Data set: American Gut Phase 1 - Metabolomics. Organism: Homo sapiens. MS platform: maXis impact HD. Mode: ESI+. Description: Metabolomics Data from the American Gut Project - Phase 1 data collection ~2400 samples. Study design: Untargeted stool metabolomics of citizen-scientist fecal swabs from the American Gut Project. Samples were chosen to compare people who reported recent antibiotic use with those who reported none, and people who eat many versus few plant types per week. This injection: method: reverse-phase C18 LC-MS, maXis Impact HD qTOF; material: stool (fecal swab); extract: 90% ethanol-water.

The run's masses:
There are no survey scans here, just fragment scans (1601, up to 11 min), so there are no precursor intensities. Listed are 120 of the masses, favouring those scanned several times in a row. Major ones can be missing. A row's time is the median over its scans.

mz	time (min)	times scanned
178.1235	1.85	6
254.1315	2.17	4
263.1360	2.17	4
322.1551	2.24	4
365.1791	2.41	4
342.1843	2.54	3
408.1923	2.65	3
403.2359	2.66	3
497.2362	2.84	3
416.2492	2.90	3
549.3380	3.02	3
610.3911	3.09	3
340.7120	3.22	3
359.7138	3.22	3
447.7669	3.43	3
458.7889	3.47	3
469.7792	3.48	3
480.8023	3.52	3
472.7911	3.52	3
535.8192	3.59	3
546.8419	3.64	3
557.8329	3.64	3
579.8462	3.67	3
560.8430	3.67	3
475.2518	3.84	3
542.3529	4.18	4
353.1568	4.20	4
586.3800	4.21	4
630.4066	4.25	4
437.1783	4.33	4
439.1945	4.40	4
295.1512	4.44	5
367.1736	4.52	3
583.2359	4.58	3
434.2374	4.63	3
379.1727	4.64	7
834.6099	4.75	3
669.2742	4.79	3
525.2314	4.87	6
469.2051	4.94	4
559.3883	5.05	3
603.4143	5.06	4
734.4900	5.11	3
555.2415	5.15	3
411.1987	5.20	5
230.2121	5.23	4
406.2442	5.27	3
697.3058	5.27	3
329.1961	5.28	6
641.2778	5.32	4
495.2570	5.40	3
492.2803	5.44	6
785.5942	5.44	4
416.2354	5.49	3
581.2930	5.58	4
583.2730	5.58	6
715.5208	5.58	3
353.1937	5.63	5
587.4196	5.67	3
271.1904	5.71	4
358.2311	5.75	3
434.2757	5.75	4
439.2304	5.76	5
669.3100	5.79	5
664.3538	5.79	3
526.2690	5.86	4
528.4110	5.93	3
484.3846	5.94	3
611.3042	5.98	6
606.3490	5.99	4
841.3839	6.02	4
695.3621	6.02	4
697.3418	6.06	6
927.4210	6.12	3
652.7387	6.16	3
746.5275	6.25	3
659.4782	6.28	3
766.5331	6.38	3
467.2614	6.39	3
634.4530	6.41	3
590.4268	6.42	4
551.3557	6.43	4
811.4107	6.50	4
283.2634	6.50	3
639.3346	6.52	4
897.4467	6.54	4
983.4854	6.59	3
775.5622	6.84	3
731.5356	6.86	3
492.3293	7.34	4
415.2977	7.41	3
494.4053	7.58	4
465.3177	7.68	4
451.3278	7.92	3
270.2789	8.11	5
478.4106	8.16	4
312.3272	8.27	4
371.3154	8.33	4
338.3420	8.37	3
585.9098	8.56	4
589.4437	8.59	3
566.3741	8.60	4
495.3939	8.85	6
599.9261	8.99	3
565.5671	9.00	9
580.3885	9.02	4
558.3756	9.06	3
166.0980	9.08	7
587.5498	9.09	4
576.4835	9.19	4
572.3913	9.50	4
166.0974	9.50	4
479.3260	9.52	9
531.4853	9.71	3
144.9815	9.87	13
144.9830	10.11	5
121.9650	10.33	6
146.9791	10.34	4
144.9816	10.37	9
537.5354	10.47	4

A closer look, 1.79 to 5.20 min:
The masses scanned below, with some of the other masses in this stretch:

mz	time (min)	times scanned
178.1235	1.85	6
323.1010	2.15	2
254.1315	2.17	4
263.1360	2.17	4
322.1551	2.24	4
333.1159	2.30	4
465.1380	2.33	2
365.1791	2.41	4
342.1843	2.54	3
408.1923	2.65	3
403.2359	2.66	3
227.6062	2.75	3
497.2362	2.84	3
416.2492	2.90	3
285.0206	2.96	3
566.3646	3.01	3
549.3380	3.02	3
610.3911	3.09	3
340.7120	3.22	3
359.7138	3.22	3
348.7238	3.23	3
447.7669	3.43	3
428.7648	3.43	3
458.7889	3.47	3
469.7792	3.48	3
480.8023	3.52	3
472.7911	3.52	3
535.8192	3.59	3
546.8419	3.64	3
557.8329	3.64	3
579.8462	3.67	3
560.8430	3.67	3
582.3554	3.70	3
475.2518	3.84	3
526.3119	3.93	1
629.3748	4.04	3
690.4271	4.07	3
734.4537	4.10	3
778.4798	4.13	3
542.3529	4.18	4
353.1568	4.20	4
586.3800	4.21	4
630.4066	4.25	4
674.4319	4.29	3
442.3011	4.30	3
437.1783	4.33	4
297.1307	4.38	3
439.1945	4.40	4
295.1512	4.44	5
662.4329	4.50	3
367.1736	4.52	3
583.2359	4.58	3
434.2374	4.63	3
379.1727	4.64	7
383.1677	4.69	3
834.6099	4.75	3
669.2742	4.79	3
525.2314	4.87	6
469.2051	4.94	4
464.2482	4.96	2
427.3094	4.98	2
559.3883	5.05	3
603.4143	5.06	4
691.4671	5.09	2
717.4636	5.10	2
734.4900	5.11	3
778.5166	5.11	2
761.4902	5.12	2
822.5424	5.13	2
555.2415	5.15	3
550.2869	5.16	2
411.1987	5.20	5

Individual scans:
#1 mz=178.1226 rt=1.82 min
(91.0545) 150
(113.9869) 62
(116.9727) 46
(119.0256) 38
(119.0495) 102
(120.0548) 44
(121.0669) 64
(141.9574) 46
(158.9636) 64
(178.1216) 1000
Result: Composition C11H16NO+; not identified further.

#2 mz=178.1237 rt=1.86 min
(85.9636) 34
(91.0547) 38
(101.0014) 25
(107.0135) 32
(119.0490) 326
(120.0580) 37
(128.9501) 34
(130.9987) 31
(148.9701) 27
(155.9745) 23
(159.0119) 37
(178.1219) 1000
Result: Composition C11H16NO+; not identified further. A better scan would help confirm this. (p = 0.97).
Peak assignments:
- 91.0547 C7H7+ loss of C4H9NO
- 119.0490 C8H7O+ loss of C3H9N
- 178.1219 precursor

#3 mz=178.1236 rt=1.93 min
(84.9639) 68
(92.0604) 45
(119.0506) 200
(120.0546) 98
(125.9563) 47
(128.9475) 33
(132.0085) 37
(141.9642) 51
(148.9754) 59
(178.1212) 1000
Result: Composition C11H16NO+; not identified further. A better scan would help confirm this.

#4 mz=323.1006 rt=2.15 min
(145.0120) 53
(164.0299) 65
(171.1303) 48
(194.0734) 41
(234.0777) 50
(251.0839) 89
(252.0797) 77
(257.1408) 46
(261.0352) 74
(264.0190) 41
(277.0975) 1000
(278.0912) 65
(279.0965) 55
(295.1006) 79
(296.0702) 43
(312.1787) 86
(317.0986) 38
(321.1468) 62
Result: Ion formula probably C18H15N2O4+. A better scan would help confirm this. (p = 0.67).
Peak assignments:
- 277.0975 C17H13N2O2+ loss of CH2O2

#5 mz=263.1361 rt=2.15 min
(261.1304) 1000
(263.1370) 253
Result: Ion formula probably C12H20N2NaO3+. Another ion of the same compound would help confirm this.

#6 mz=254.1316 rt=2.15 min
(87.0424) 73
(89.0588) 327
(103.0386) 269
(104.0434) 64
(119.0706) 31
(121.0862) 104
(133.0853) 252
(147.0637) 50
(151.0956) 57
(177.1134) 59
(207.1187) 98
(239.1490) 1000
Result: No confident formula. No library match.

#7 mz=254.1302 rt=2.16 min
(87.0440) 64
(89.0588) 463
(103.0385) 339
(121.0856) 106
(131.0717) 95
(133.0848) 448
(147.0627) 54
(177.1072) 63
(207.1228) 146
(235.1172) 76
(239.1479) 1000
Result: No confident formula. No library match.

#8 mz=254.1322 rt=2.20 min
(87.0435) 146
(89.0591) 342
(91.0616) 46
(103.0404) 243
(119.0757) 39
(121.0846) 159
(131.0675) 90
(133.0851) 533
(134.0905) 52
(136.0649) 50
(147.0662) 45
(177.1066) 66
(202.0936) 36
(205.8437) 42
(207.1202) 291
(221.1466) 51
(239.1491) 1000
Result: Small ions: 89.0591 C4H9O2+, 87.0435 C4H7O2+. No confident formula. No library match.

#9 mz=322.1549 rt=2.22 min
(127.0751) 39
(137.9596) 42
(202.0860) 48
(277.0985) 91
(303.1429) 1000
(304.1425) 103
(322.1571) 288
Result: Ion formula probably C19H20N3O2+. A better scan would help confirm this.

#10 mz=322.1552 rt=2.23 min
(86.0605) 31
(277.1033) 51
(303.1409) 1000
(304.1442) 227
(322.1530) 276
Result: Ion formula probably C19H20N3O2+. A better scan would help confirm this.

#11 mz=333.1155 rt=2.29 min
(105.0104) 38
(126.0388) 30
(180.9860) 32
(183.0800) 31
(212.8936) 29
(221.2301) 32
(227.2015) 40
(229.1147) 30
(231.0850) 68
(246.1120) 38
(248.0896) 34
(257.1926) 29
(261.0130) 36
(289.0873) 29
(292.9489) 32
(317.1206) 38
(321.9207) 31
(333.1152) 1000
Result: Composition C12H22NaO9+; not identified further. A better scan would help confirm this.

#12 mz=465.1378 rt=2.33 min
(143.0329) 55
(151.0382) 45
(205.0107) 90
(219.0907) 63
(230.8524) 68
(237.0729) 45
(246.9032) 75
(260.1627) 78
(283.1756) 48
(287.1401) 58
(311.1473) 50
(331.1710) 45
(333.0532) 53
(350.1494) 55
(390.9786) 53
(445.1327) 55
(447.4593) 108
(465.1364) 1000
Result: Ion formula probably C20H26NaO11+. A better scan would help confirm this.

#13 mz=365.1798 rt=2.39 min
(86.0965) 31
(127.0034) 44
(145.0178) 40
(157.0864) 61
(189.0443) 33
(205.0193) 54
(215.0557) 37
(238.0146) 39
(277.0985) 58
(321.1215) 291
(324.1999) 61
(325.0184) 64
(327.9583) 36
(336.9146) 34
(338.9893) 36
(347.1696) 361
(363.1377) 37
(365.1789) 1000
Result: Precursor loses H2O to 347.1696. Small ions: 157.0864 C8H13O3+, 86.0965 C5H12N+. No confident formula. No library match.

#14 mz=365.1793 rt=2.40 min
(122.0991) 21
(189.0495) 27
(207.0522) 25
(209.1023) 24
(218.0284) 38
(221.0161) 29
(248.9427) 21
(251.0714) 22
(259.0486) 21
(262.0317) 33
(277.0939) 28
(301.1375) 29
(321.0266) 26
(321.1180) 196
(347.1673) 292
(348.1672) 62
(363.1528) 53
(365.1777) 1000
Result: Precursor loses H2O to 347.1673. Candidate ion formulas, none certain: C15H26N4NaO5+, score 0.09. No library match.

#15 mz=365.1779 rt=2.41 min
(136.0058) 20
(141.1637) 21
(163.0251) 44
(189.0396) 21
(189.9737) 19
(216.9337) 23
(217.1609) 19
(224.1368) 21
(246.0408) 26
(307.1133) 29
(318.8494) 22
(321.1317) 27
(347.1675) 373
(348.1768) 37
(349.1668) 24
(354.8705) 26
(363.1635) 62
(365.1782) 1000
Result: Precursor loses H2O to 347.1675. Small ions: 141.1637 C10H21+. No confident formula. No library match.

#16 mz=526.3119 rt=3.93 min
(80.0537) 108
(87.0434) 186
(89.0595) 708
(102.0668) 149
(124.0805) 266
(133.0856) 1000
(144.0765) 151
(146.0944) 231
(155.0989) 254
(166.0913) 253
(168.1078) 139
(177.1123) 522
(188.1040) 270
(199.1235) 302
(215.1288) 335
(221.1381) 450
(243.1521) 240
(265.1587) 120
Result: Ion formula probably C29H45NNaO6+. Another ion of the same compound would help confirm this. (p = 0.69).
Peak assignments:
- 87.0434 C4H7O2+
- 146.0944 C8H13NNa+
- 188.1040 C10H15NNaO+
- 265.1587 C19H21O+

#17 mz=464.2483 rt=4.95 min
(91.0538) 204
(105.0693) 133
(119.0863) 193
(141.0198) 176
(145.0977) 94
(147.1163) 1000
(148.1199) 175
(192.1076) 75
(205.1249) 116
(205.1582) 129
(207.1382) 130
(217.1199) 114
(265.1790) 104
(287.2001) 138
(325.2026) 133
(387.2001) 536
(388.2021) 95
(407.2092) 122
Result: Ion formula probably C21H38NO10+. (p = 0.66).
Peak assignments:
- 91.0538 C7H7+
- 105.0693 C8H9+
- 119.0863 C9H11+
- 147.1163 C11H15+
- 205.1582 C14H21O+
- 207.1382 C13H19O2+
- 265.1790 C16H25O3+ loss of C5H13NO7
- 287.2001 C19H27O2+
- 387.2001 C19H31O8+ loss of C2H7NO2

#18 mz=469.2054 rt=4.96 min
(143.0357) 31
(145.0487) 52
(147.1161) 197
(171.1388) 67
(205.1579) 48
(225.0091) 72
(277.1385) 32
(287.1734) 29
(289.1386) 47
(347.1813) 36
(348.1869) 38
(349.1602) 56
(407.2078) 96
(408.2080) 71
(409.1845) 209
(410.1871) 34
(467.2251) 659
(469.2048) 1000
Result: Composition C21H34NaO10+; not identified further. A better scan would help confirm this.

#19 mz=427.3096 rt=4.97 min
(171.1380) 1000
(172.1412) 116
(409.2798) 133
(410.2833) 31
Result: Small ions: 171.1380 C10H19O2+. Candidate ion formulas, none certain: C22H43N4O2S+, score 0.27. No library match.

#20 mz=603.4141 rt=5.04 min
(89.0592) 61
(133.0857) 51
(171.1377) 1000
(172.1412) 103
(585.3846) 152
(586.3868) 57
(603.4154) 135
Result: Small ions: 89.0592 C4H9O2+. Candidate ion formulas, none certain: C38H55N2O4+, score 0.41. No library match.

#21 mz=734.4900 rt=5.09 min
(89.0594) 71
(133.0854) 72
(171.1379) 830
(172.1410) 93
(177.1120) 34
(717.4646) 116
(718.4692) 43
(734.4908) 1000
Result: [M+NH4]+ of C34H68O15, probably CCCCCCCC(=O)OCCOCCOCCOCCOCCOCCOCCOCCOCCOCCOCCOCCOCCO. (p = 0.74). Class: Fatty Acyls.
Ranked candidates for C34H68O15 [M+NH4]+:
- CCCCCCCC(=O)OCCOCCOCCOCCOCCOCCOCCOCCOCCOCCOCCOCCOCCO (0.74)
- CCCCC(CC)C(=O)OCCOCCOCCOCCOCCOCCOCCOCCOCCOCCOCCOCCOCCO (0.04)
- none of these (0.22)
Peak assignments:
- 89.0594 C4H9O2+
- 171.1379 C10H19O2+
- 717.4646 C34H69O15+ loss of NH3
- 734.4908 precursor

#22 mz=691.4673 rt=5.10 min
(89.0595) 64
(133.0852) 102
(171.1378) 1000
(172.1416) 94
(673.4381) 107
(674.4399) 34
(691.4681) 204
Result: Tentatively CCCCCCCC(=O)OCCOCCOCCOCCOCCOCCOCCOCCOCCOCCOCCOCCO (C32H64O14, [M+NH4]+). What was isolated is the M+1 isotope of that ion. (p = 0.55)

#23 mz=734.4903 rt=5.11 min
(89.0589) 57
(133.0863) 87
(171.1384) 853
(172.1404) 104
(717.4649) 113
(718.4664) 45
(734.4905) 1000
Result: [M+NH4]+ of C34H68O15, probably CCCCCCCC(=O)OCCOCCOCCOCCOCCOCCOCCOCCOCCOCCOCCOCCOCCO. (p = 0.74). Class: Fatty Acyls.
Ranked candidates for C34H68O15 [M+NH4]+:
- CCCCCCCC(=O)OCCOCCOCCOCCOCCOCCOCCOCCOCCOCCOCCOCCOCCO (0.74)
- CCCCC(CC)C(=O)OCCOCCOCCOCCOCCOCCOCCOCCOCCOCCOCCOCCOCCO (0.04)
- none of these (0.22)
Peak assignments:
- 89.0589 C4H9O2+
- 171.1384 C10H19O2+
- 717.4649 C34H69O15+ loss of NH3
- 734.4905 precursor

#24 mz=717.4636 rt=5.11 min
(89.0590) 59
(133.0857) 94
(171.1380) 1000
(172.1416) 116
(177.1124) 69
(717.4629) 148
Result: Elutes with scan 21, and the two masses fit one molecule, C34H68O15, as [M+NH4]+ there and [M+H]+ here. [M+H]+ of C34H68O15, probably CCCCCCCC(=O)OCCOCCOCCOCCOCCOCCOCCOCCOCCOCCOCCOCCOCCO. (p = 0.75).
Ranked candidates for C34H68O15 [M+H]+:
- CCCCCCCC(=O)OCCOCCOCCOCCOCCOCCOCCOCCOCCOCCOCCOCCOCCO (0.75)
- none of these (0.25)
Peak assignments:
- 89.0590 C4H9O2+
- 171.1380 C10H19O2+
- 717.4629 precursor

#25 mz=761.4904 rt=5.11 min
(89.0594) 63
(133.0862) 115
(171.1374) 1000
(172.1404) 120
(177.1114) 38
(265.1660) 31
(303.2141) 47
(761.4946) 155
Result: Tentatively CCCCCCCC(=O)OCCOCCOCCOCCOCCOCCOCCOCCOCCOCCOCCOCCOCCOCCO (C36H72O16, [M+H]+). (p = 0.70). Class: Fatty Acyls.
Ranked candidates for C36H72O16 [M+H]+:
- CCCCCCCC(=O)OCCOCCOCCOCCOCCOCCOCCOCCOCCOCCOCCOCCOCCOCCO (0.70)
- CCCCC(CC)C(=O)OCCOCCOCCOCCOCCOCCOCCOCCOCCOCCOCCOCCOCCOCCO (0.06)
- none of these (0.24)
Peak assignments:
- 89.0594 C4H9O2+
- 171.1374 C10H19O2+
- 303.2141 C16H31O5+
- 761.4946 precursor

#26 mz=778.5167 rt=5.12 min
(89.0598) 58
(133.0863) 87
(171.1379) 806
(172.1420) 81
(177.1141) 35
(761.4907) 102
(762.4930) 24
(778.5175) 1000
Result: Comes out with scan 25, and the two masses fit one molecule, C36H72O16, as [M+H]+ there and [M+NH4]+ here. [M+NH4]+ of C36H72O16, probably CCCCCCCC(=O)OCCOCCOCCOCCOCCOCCOCCOCCOCCOCCOCCOCCOCCOCCO. (p = 0.72). Class: Fatty Acyls.
Ranked candidates for C36H72O16 [M+NH4]+:
- CCCCCCCC(=O)OCCOCCOCCOCCOCCOCCOCCOCCOCCOCCOCCOCCOCCOCCO (0.72)
- CCCCC(CC)C(=O)OCCOCCOCCOCCOCCOCCOCCOCCOCCOCCOCCOCCOCCOCCO (0.04)
- none of these (0.24)
Peak assignments:
- 89.0598 C4H9O2+
- 171.1379 C10H19O2+
- 761.4907 C36H73O16+ loss of NH3
- 778.5175 precursor

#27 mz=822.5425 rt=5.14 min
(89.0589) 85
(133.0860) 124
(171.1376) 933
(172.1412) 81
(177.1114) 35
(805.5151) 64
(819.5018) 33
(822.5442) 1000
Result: [M+NH4]+ of C38H76O17, probably CCCCCCCC(=O)OCCOCCOCCOCCOCCOCCOCCOCCOCCOCCOCCOCCOCCOCCOCCO. (p = 0.72). Class: Fatty Acyls.
Ranked candidates for C38H76O17 [M+NH4]+:
- CCCCCCCC(=O)OCCOCCOCCOCCOCCOCCOCCOCCOCCOCCOCCOCCOCCOCCOCCO (0.72)
- CCCCC(CC)C(=O)OCCOCCOCCOCCOCCOCCOCCOCCOCCOCCOCCOCCOCCOCCOCCO (0.04)
- none of these (0.24)
Peak assignments:
- 89.0589 C4H9O2+
- 171.1376 C10H19O2+
- 805.5151 C38H77O17+ loss of NH3
- 822.5442 precursor

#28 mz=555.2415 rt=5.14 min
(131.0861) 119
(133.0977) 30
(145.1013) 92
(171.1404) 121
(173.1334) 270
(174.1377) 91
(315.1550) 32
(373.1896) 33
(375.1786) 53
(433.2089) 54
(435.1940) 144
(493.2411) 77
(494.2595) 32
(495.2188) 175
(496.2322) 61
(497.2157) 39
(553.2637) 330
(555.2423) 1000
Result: Ion formula probably C25H40NaO12+. A better scan would help confirm this.

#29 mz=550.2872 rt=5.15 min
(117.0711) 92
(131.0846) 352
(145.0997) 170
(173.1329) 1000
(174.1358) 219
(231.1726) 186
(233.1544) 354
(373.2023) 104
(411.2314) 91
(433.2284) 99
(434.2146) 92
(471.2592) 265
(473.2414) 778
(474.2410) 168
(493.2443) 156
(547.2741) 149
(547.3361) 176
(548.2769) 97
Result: Ion formula probably C25H44NO12+. A better scan would help confirm this. (p = 0.87).
Peak assignments:
- 131.0846 C10H11+
- 173.1329 C13H17+
- 231.1726 C16H23O+
- 233.1544 C15H21O2+
- 373.2023 C22H29O5+
- 433.2284 C17H37O12+ loss of C8H7N
- 434.2146 C23H32NO7+
- 471.2592 C24H39O9+ loss of CH5NO3

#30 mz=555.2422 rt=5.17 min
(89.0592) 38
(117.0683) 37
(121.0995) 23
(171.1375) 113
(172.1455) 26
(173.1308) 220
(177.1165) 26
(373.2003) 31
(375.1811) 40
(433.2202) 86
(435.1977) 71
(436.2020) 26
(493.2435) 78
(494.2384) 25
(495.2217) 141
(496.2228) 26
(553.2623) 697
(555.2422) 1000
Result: Ion formula probably C25H40NaO12+. A better scan would help confirm this.

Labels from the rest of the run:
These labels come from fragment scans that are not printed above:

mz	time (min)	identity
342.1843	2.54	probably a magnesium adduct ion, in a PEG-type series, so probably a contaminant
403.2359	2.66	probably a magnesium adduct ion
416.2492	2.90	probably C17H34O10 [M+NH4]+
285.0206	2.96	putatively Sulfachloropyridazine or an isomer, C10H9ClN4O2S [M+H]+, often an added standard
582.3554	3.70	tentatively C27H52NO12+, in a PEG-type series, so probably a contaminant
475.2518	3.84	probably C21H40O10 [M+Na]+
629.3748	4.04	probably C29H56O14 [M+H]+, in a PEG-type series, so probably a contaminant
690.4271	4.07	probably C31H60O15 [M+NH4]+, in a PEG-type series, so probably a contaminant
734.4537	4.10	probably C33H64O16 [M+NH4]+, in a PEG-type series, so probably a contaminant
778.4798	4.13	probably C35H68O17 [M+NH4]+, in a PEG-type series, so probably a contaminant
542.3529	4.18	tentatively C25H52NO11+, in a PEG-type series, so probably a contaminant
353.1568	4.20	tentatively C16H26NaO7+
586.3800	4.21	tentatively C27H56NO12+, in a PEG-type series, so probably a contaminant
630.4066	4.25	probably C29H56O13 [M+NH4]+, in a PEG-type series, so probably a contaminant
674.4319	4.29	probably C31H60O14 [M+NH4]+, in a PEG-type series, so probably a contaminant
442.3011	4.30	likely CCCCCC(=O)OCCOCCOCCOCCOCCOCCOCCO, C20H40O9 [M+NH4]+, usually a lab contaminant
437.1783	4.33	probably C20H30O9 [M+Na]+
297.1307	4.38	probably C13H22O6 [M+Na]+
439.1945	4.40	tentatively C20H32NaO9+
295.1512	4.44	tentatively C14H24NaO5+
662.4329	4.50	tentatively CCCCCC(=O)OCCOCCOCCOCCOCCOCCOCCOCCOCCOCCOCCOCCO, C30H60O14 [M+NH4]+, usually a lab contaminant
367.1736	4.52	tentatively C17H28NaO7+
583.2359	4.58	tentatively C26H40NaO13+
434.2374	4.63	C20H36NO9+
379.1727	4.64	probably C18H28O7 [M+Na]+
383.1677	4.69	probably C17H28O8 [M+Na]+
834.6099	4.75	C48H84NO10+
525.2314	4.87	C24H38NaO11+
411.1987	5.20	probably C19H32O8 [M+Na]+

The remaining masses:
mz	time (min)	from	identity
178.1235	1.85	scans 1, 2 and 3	probably C11H16NO+
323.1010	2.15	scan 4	tentatively C18H15N2O4+
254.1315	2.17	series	likely a PEG-type polymer or detergent, in a series with steps of C2H4O
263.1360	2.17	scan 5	tentatively C12H20N2NaO3+
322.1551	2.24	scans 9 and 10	tentatively C19H20N3O2+
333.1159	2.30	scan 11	probably C12H22NaO9+
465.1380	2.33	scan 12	tentatively C20H26NaO11+
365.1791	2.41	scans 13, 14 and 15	not assigned
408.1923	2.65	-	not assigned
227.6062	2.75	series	likely a PEG-type polymer or detergent, in a series with steps of C2H4O
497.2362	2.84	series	likely a PEG-type polymer or detergent, in a series with steps of C2H4O
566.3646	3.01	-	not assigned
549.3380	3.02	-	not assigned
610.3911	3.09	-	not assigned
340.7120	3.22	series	likely a PEG-type polymer or detergent, in a series with steps of C2H4O
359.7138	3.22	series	likely a PEG-type polymer or detergent, in a series with steps of C2H4O
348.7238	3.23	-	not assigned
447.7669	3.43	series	likely a PEG-type polymer or detergent, in a series with steps of C2H4O
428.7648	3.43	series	likely a PEG-type polymer or detergent, in a series with steps of C2H4O
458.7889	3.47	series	likely a PEG-type polymer or detergent, in a series with steps of C2H4O
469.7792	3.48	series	likely a PEG-type polymer or detergent, in a series with steps of C2H4O
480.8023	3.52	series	likely a PEG-type polymer or detergent, in a series with steps of C2H4O
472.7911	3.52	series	likely a PEG-type polymer or detergent, in a series with steps of C2H4O
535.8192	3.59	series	likely a PEG-type polymer or detergent, in a series with steps of C2H4O
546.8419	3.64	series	likely a PEG-type polymer or detergent, in a series with steps of C2H4O
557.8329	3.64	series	likely a PEG-type polymer or detergent, in a series with steps of C2H4O
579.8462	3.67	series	likely a PEG-type polymer or detergent, in a series with steps of C2H4O
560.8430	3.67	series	likely a PEG-type polymer or detergent, in a series with steps of C2H4O
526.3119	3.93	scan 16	tentatively C29H45NNaO6+
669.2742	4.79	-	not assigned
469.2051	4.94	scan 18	probably C21H34NaO10+
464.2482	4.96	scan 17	tentatively C21H38NO10+
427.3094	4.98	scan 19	not assigned
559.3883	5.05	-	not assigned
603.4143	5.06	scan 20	not assigned
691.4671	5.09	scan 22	perhaps an isotope peak of C32H68NO14+
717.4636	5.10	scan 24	likely CCCCCCCC(=O)OCCOCCOCCOCCOCCOCCOCCOCCOCCOCCOCCOCCOCCO, C34H68O15 [M+H]+, usually a lab contaminant
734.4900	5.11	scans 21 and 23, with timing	probably [M+NH4]+ of the molecule that gives 717.4636 (C34H68O15), usually a lab contaminant
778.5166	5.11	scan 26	likely CCCCCCCC(=O)OCCOCCOCCOCCOCCOCCOCCOCCOCCOCCOCCOCCOCCOCCO, C36H72O16 [M+NH4]+, usually a lab contaminant
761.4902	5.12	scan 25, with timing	probably [M+H]+ of the molecule that gives 778.5166 (C36H72O16), usually a lab contaminant
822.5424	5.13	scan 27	likely CCCCCCCC(=O)OCCOCCOCCOCCOCCOCCOCCOCCOCCOCCOCCOCCOCCOCCOCCO, C38H76O17 [M+NH4]+, usually a lab contaminant
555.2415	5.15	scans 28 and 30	tentatively C25H40NaO12+
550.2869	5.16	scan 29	tentatively C25H44NO12+

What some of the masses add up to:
- At 5.10 min, 2 masses probably come from one molecule, likely CCCCCCCC(=O)OCCOCCOCCOCCOCCOCCOCCOCCOCCOCCOCCOCCOCCO (C34H68O15), usually a lab contaminant: 717.4636 [M+H]+ and 734.4900 [M+NH4]+.
- At 5.11 min, 2 masses probably come from one molecule, likely CCCCCCCC(=O)OCCOCCOCCOCCOCCOCCOCCOCCOCCOCCOCCOCCOCCOCCO (C36H72O16), usually a lab contaminant: 778.5166 [M+NH4]+ and 761.4902 [M+H]+.